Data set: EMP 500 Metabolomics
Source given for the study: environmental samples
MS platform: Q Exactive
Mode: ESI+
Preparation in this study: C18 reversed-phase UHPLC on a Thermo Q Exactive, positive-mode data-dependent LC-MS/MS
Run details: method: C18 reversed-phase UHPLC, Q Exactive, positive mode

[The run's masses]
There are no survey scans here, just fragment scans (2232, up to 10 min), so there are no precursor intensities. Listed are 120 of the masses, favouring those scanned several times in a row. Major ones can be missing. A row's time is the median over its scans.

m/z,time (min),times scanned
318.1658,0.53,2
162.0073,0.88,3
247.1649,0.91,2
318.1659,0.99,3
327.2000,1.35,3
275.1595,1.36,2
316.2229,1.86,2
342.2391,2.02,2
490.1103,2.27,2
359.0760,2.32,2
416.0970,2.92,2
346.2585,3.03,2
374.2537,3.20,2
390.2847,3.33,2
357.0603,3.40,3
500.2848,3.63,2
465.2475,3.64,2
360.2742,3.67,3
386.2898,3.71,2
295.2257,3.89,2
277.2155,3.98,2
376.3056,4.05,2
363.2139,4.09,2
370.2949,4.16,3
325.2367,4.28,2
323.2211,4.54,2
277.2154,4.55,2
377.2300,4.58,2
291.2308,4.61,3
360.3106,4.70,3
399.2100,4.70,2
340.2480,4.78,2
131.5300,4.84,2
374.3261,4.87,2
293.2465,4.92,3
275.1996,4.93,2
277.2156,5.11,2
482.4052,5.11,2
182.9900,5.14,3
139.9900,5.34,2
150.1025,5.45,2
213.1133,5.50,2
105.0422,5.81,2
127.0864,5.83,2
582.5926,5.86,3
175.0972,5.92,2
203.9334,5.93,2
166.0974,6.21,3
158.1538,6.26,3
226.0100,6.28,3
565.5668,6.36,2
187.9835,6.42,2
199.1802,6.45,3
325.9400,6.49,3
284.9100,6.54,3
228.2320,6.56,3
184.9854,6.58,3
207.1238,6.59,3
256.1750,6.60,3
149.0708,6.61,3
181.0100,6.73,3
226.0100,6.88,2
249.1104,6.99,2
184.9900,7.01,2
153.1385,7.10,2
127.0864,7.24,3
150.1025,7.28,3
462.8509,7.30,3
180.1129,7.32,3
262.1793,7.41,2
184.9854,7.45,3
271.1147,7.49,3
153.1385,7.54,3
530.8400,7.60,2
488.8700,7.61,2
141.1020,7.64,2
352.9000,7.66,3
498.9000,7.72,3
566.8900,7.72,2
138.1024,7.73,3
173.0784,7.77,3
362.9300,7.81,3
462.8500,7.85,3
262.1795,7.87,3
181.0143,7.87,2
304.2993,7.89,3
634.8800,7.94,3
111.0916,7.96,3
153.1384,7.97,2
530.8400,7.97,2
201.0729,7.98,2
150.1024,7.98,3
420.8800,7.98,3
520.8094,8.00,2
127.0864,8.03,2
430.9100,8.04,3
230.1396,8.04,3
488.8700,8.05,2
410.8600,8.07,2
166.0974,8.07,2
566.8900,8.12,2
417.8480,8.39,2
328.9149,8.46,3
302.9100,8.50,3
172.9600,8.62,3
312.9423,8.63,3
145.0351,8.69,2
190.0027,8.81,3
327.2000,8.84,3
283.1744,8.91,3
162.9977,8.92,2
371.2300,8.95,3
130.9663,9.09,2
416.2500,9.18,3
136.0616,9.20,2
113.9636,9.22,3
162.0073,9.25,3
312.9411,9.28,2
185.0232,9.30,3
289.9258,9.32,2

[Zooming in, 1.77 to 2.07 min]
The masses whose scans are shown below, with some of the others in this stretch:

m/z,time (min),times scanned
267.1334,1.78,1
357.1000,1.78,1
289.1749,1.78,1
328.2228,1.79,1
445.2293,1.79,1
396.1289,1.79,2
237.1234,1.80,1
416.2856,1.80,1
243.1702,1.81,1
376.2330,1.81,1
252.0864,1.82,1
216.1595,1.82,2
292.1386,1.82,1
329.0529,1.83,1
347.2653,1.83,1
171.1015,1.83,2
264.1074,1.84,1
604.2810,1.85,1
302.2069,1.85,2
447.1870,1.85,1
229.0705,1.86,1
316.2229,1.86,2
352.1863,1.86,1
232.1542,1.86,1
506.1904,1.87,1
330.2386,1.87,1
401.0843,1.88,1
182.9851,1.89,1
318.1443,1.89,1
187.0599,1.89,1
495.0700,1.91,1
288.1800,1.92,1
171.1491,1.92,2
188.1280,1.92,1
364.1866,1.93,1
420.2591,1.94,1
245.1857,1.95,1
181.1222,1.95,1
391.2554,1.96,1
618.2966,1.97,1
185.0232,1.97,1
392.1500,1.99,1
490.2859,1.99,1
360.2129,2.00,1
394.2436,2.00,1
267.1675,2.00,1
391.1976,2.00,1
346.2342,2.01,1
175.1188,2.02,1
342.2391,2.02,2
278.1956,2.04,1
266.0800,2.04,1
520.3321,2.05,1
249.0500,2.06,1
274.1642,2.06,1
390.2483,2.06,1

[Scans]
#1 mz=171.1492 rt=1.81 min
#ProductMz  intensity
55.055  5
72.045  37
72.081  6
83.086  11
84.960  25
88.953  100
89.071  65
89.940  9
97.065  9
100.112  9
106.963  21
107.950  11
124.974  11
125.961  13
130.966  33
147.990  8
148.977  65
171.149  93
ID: Likely formula C9H18N2O ([M+H]+, ion C9H19N2O+). Much of the strong signal is not assigned to this ion.

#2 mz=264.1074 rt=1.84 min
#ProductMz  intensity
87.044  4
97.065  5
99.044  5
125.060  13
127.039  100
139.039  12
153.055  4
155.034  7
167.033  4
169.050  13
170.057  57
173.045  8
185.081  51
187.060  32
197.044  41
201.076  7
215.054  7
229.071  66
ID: Likely formula C10H14O7 ([M+NH4]+, ion C10H18NO7+).
Peak formulas, by exact mass:
229.071 C10H13O6+ loss of H2O + NH3
215.054 C9H11O6+
201.076 C9H13O5+ loss of CH5NO2
197.044 C9H9O5+
187.060 C8H11O5+ loss of C2H7NO2
185.081 C9H13O4+ loss of CH5NO3
173.045 C7H9O5+ loss of C3H9NO2
170.057 C8H10O4+•
169.050 C8H9O4+
167.033 C8H7O4+
155.034 C7H7O4+
139.039 C7H7O3+
127.039 C6H7O3+ loss of C4H11NO4
125.060 C7H9O2+ loss of C3H9NO5
99.044 C5H7O2+ loss of C5H11NO5
97.065 C6H9O+ loss of C4H9NO6
87.044 C4H7O2+ loss of C6H11NO5

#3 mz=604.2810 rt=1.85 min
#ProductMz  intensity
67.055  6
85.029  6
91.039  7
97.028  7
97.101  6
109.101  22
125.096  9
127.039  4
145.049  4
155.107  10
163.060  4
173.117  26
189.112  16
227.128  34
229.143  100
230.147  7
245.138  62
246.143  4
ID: Small ions: 109.101 C8H13+, 97.101 C7H13+, 91.039 C3H7O3+, 85.029 C4H5O2+, 67.055 C5H7+. No formula scored well. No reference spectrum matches.

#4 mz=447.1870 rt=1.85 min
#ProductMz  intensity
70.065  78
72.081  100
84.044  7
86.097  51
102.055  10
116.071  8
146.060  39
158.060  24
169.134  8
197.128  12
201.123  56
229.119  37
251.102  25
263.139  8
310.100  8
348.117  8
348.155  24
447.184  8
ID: Small ions: 169.134 C9H17N2O+, 116.071 C5H10NO2+, 102.055 C4H8NO2+, 86.097 C5H12N+, 84.044 C4H6NO+, 72.081 C4H10N+, 70.065 C4H8N+. Often a marker: 86.097 (leucine or isoleucine immonium), 70.065 (proline immonium); isomers are possible. Candidate ion formulas, none certain: C21H27N4O7+ 0.15. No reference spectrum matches.

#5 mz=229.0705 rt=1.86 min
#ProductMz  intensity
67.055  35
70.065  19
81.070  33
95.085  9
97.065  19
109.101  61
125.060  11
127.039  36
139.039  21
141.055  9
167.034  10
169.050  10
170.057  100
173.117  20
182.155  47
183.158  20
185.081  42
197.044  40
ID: Appears at about the same time as scan 2, and the two masses fit one molecule, C10H14O7, as [M+NH4]+ there and [M+H-H2O]+ here. From this scan alone: Mass differences fit CH4O to 197.044, CO2 to 185.081. Small ions: 95.085 C7H11+, 81.070 C6H9+, 70.065 C4H8N+, 67.055 C5H7+. Often a marker: 70.065 (proline immonium); isomers are possible. No formula scored well. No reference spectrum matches.

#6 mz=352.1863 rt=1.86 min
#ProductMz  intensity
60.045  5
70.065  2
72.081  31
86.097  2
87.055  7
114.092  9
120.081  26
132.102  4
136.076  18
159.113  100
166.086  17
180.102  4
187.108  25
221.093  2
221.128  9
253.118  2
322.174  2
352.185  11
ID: [M+H]+ of C17H25N3O5; a weak lead is Val-Ser-Phe, CC(C)C(N)C(=O)NC(CO)C(=O)NC(Cc1ccccc1)C(=O)O or something close to it.
Peak formulas, by exact mass:
352.185 C17H26N3O5+ (precursor)
221.128 C12H17N2O2+ loss of C5H9NO3
187.108 C8H15N2O3+ loss of C9H11NO2
180.102 C10H14NO2+ loss of C7H12N2O3
166.086 C9H12NO2+ loss of C8H14N2O3
159.113 C7H15N2O2+ loss of C10H11NO3
136.076 C8H10NO+
120.081 C8H10N+
114.092 C6H12NO+
87.055 C3H7N2O+
72.081 C4H10N+
60.045 C2H6NO+

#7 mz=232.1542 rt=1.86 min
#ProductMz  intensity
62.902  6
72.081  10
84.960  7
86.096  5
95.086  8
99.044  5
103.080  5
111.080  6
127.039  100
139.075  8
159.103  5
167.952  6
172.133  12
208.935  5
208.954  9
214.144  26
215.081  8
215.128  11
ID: The ion is C11H22NO4+.
Peak formulas, by exact mass:
215.128 C11H19O4+ loss of NH3
214.144 C11H20NO3+ loss of H2O
172.133 C9H18NO2+ loss of C2H4O2
159.103 C8H15O3+ loss of C3H7NO
139.075 C8H11O2+
127.039 C6H7O3+
111.080 C7H11O+ loss of C4H11NO3
99.044 C5H7O2+ loss of C6H15NO2
95.086 C7H11+ loss of C4H11NO4
86.096 C5H12N+ loss of C6H10O4
72.081 C4H10N+ loss of C7H12O4

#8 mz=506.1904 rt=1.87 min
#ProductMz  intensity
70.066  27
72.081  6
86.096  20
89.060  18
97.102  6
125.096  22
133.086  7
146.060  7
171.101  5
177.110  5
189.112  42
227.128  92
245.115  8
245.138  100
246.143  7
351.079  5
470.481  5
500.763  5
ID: The ion is C18H36NO13S+. Likely class: Glycerolipids.
Peak formulas, by exact mass:
245.138 C12H21O5+
227.128 C12H19O4+
189.112 C9H17O4+
171.101 C9H15O3+
133.086 C6H13O3+
125.096 C8H13O+
97.102 C7H13+
89.060 C4H9O2+

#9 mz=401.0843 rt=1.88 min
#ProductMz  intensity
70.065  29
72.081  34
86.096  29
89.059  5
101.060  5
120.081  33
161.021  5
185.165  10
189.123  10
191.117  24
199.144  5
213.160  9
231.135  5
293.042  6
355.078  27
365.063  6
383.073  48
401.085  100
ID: Mass differences fit H2O to 383.073, 2 H2O to 365.063, CH2O2 to 355.078. Small ions: 120.081 C8H10N+, 89.059 C4H9O2+, 86.096 C5H12N+, 72.081 C4H10N+, 70.065 C4H8N+. Often a marker: 120.081 (phenylalanine immonium), 86.096 (leucine or isoleucine immonium), 70.065 (proline immonium); isomers are possible. No formula scored well. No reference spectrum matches.

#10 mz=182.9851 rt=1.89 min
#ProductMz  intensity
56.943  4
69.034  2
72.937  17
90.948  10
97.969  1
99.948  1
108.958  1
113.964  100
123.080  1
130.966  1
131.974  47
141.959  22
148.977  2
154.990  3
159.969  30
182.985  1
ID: Reads as inorganic or metal-containing ion.

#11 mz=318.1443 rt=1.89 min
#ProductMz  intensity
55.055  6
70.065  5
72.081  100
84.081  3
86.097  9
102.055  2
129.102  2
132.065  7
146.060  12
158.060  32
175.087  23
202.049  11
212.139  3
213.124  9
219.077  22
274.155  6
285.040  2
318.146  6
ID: The ion is C16H20N3O4+. Likely class: Carboxylic acids and derivatives.
Peak formulas, by exact mass:
318.146 C16H20N3O4+ (precursor)
274.155 C15H20N3O2+ loss of CO2
219.077 C11H11N2O3+ loss of C5H9NO
213.124 C10H17N2O3+ loss of C6H3NO
202.049 C11H8NO3+ loss of C5H12N2O
175.087 C10H11N2O+ loss of C6H9NO3
158.060 C10H8NO+ loss of C6H12N2O3
146.060 C9H8NO+ loss of C7H12N2O3
132.065 C5H10NO3+ loss of C11H10N2O
86.097 C5H12N+
72.081 C4H10N+
70.065 C4H8N+
55.055 C4H7+

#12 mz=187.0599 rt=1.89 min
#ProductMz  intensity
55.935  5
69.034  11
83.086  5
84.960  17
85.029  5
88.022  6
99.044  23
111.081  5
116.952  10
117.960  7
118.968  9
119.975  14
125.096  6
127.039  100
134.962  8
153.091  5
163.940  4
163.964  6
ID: Likely formula C8H10O5 ([M+H]+, ion C8H11O5+).
Peak formulas, by exact mass:
127.039 C6H7O3+ loss of C2H4O2
99.044 C5H7O2+ loss of C3H4O3
85.029 C4H5O2+ loss of C4H6O3
69.034 C4H5O+ loss of C4H6O4

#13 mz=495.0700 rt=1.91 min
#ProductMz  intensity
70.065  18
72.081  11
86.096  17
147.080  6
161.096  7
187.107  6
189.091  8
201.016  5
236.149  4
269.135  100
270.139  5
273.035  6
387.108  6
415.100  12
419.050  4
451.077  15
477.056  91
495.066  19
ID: Small ions: 86.096 C5H12N+, 72.081 C4H10N+, 70.065 C4H8N+. Often a marker: 86.096 (leucine or isoleucine immonium), 70.065 (proline immonium); isomers are possible. No formula scored well. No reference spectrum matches.

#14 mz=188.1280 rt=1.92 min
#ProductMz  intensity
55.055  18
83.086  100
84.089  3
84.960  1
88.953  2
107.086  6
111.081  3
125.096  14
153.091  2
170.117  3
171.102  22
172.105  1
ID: Likely formula C9H14O3 ([M+NH4]+, ion C9H18NO3+).
Peak formulas, by exact mass:
171.102 C9H15O3+ loss of NH3
125.096 C8H13O+ loss of CH5NO2
107.086 C8H11+
83.086 C6H11+ loss of C3H7NO3
55.055 C4H7+ loss of C5H11NO3

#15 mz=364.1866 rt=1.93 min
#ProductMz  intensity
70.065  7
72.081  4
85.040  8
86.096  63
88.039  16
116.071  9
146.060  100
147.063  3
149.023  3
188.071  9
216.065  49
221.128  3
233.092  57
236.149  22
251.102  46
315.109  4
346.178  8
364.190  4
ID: Likely formula C18H25N3O5 ([M+H]+, ion C18H26N3O5+).
Peak formulas, by exact mass:
364.190 C18H26N3O5+ (precursor)
346.178 C18H24N3O4+ loss of H2O
251.102 C12H15N2O4+ loss of C6H11NO
236.149 C10H22NO5+ loss of C8H4N2
233.092 C12H13N2O3+ loss of C6H13NO2
216.065 C12H10NO3+ loss of C6H16N2O2
188.071 C11H10NO2+ loss of C7H16N2O3
146.060 C9H8NO+
116.071 C5H10NO2+
88.039 C3H6NO2+
86.096 C5H12N+
85.040 C3H5N2O+
72.081 C4H10N+
70.065 C4H8N+

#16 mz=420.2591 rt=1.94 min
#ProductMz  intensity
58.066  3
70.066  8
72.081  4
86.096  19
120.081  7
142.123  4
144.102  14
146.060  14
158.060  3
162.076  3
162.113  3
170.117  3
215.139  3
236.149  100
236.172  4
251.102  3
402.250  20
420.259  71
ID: Tentative composition C20H38NO8+.
Peak formulas, by exact mass:
420.259 C20H38NO8+ (precursor)
402.250 C20H36NO7+ loss of H2O
236.149 C10H22NO5+ loss of C10H16O3
146.060 C9H8NO+
144.102 C7H14NO2+
142.123 C8H16NO+
120.081 C8H10N+
86.096 C5H12N+
70.066 C4H8N+

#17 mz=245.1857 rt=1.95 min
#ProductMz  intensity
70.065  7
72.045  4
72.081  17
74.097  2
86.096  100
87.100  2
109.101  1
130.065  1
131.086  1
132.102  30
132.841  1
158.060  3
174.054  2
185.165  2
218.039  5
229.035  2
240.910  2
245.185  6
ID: The ion is C12H25N2O3+. Likely class: Carboxylic acids and derivatives.
Peak formulas, by exact mass:
245.185 C12H25N2O3+ (precursor)
132.102 C6H14NO2+ loss of C6H11NO
86.096 C5H12N+ loss of C7H13NO3
72.081 C4H10N+ loss of C8H15NO3
72.045 C3H6NO+ loss of C9H19NO2
70.065 C4H8N+ loss of C8H17NO3

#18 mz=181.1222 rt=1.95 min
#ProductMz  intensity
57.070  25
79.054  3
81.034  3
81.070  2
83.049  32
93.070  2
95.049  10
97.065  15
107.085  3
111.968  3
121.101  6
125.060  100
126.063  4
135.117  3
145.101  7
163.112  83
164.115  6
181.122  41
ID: The ion is C11H17O2+.
Peak formulas, by exact mass:
181.122 C11H17O2+ (precursor)
163.112 C11H15O+ loss of H2O
145.101 C11H13+ loss of 2 H2O
125.060 C7H9O2+ loss of C4H8
121.101 C9H13+ loss of C2H4O2
97.065 C6H9O+ loss of C5H8O
95.049 C6H7O+ loss of C5H10O
83.049 C5H7O+ loss of C6H10O
57.070 C4H9+ loss of C7H8O2

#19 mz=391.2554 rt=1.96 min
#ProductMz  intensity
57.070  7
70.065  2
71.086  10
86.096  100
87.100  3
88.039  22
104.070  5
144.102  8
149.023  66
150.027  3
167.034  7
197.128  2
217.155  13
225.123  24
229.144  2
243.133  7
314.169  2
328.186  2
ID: Small ions: 104.070 C4H10NO2+, 88.039 C3H6NO2+, 86.096 C5H12N+, 71.086 C5H11+, 57.070 C4H9+. Often a marker: 86.096 (leucine or isoleucine immonium); isomers are possible. No formula scored well. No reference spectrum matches.

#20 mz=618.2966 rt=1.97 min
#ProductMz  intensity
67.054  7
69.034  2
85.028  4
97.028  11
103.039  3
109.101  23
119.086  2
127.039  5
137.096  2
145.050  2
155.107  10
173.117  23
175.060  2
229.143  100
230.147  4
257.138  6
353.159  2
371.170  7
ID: Likely formula C25H44O16 ([M+NH4]+, ion C25H48NO16+).
Peak formulas, by exact mass:
257.138 C13H21O5+
229.143 C12H21O4+
173.117 C9H17O3+
155.107 C9H15O2+
127.039 C6H7O3+
109.101 C8H13+
97.028 C5H5O2+
67.054 C5H7+

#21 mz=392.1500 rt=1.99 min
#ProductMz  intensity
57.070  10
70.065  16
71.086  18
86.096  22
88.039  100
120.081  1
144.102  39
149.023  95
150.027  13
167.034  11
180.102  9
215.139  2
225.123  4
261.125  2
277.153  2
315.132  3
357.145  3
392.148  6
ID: Small ions: 88.039 C3H6NO2+, 86.096 C5H12N+, 71.086 C5H11+, 70.065 C4H8N+, 57.070 C4H9+. Often a marker: 86.096 (leucine or isoleucine immonium), 70.065 (proline immonium); isomers are possible. No formula scored well. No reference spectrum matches.

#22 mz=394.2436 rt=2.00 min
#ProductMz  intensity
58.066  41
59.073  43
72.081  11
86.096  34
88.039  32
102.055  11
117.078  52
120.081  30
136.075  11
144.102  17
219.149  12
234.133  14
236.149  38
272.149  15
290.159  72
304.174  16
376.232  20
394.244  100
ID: Mass differences fit H2O to 376.232. Candidate ion formulas, none certain: C18H36NO8+ 0.86. Under C18H36NO8+: assigned ions: 376.232 C18H34NO7+, 304.174 C14H26NO6+, 290.159 C13H24NO6+, 236.149 C10H22NO5+, 234.133 C10H20NO5+, 144.102 C7H14NO2+, 136.075 C8H10NO+, 120.081 C8H10N+, 102.055 C4H8NO2+, 88.039 C3H6NO2+, 86.096 C5H12N+, 72.081 C4H10N+, 58.066 C3H8N+. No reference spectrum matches.

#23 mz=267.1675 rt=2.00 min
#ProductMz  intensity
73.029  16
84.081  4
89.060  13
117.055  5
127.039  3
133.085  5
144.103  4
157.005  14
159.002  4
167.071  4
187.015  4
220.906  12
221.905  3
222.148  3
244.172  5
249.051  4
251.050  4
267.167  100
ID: Likely formula C12H24N2O3 ([M+Na]+, ion C12H24N2NaO3+). Likely class: Carboxylic acids and derivatives. This ion alone may not settle the call.
Peak formulas, by exact mass:
267.167 C12H24N2NaO3+ (precursor)
222.148 C11H21NNaO2+ loss of CH3NO
144.103 C7H14NO2+ loss of C5H10NNaO
127.039 C6H7O3+
117.055 C5H9O3+ loss of C7H15N2Na
84.081 C5H10N+ loss of C7H14NNaO3
73.029 C3H5O2+ loss of C9H19N2NaO

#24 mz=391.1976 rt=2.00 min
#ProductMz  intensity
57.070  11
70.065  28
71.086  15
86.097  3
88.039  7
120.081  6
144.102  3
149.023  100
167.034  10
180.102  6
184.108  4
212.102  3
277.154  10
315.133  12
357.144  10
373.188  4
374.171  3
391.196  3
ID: Reads as metal adduct ion.

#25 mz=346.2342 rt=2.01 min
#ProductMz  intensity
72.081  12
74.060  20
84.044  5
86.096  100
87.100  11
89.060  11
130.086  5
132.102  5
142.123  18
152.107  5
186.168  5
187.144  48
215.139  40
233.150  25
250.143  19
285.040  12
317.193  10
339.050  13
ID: [M+H]+ of C16H31N3O5; a weak lead is Thr-Leu-Ile, CCC(C)C(NC(=O)C(CC(C)C)NC(=O)C(N)C(C)O)C(=O)O or something close to it.
Peak formulas, by exact mass:
250.143 C14H20NO3+
233.150 C10H21N2O4+ loss of C6H11NO
215.139 C10H19N2O3+ loss of C6H13NO2
187.144 C9H19N2O2+ loss of C7H13NO3
152.107 C9H14NO+ loss of C7H18N2O4
142.123 C8H16NO+
132.102 C6H14NO2+
130.086 C6H12NO2+
89.060 C4H9O2+
86.096 C5H12N+
84.044 C4H6NO+
74.060 C3H8NO+
72.081 C4H10N+

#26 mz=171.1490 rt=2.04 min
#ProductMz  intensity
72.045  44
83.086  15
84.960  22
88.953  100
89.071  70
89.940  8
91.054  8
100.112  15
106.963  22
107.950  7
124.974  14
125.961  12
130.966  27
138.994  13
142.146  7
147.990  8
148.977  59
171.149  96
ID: Likely formula C9H18N2O ([M+H]+, ion C9H19N2O+). Much of the strong signal is not assigned to this ion.

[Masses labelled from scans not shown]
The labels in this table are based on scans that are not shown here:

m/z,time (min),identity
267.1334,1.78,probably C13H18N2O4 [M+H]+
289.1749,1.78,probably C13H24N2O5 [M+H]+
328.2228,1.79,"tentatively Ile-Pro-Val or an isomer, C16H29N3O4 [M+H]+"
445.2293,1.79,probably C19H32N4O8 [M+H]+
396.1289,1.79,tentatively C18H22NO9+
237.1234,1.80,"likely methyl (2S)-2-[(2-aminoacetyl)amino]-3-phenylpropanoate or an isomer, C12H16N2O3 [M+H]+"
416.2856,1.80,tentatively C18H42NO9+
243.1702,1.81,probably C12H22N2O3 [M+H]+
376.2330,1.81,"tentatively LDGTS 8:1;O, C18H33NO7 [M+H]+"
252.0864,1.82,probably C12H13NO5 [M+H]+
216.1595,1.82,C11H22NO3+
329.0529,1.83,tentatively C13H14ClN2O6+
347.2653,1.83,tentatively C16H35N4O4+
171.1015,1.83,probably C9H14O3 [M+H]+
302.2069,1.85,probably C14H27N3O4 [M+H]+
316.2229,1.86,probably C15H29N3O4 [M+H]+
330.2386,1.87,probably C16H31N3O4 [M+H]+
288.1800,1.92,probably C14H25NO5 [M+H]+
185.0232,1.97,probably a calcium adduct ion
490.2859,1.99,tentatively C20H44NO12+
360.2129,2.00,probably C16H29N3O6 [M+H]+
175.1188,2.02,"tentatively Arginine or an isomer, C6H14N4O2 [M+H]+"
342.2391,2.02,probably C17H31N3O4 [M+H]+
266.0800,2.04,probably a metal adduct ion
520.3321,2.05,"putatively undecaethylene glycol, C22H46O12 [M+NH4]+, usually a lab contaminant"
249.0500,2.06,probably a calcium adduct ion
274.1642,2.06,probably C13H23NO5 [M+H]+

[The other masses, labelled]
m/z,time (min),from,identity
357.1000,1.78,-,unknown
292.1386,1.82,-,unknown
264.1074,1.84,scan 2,probably C10H14O7 [M+NH4]+
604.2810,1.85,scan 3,unknown
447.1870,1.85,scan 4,unknown
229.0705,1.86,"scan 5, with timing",probably [M+H-H2O]+ of the molecule that gives 264.1074 (C10H14O7)
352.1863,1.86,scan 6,"tentatively Val-Ser-Phe or an isomer, C17H25N3O5 [M+H]+"
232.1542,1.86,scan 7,C11H22NO4+
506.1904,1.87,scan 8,C18H36NO13S+
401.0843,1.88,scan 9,unknown
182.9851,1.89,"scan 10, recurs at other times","probably an inorganic or metal-containing ion (perhaps background, or a peak's tail)"
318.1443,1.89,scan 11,C16H20N3O4+
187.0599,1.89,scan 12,probably C8H10O5 [M+H]+
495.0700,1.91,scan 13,unknown
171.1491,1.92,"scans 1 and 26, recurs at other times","probably C9H18N2O [M+H]+ (the spectrum may be mixed) (perhaps background, or a peak's tail)"
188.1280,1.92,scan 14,probably C9H14O3 [M+NH4]+
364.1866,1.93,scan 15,probably C18H25N3O5 [M+H]+
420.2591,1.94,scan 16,tentatively C20H38NO8+
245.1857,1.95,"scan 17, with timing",probably [M+H]+ of the molecule that gives 267.1675 (C12H24N2O3)
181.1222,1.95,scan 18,C11H17O2+
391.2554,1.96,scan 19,unknown
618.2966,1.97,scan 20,probably C25H44O16 [M+NH4]+
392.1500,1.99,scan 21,unknown
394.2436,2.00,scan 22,unknown
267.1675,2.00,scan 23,probably C12H24N2O3 [M+Na]+
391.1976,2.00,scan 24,probably a metal adduct ion
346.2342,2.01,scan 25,"tentatively Thr-Leu-Ile or an isomer, C16H31N3O5 [M+H]+"
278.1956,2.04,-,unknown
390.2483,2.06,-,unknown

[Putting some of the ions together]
- At 1.84 min, 2 masses probably come from one molecule, C10H14O7: 264.1074 [M+NH4]+ and 229.0705 [M+H-H2O]+.
- At 2.00 min, 2 masses probably come from one molecule, C12H24N2O3: 267.1675 [M+Na]+ and 245.1857 [M+H]+.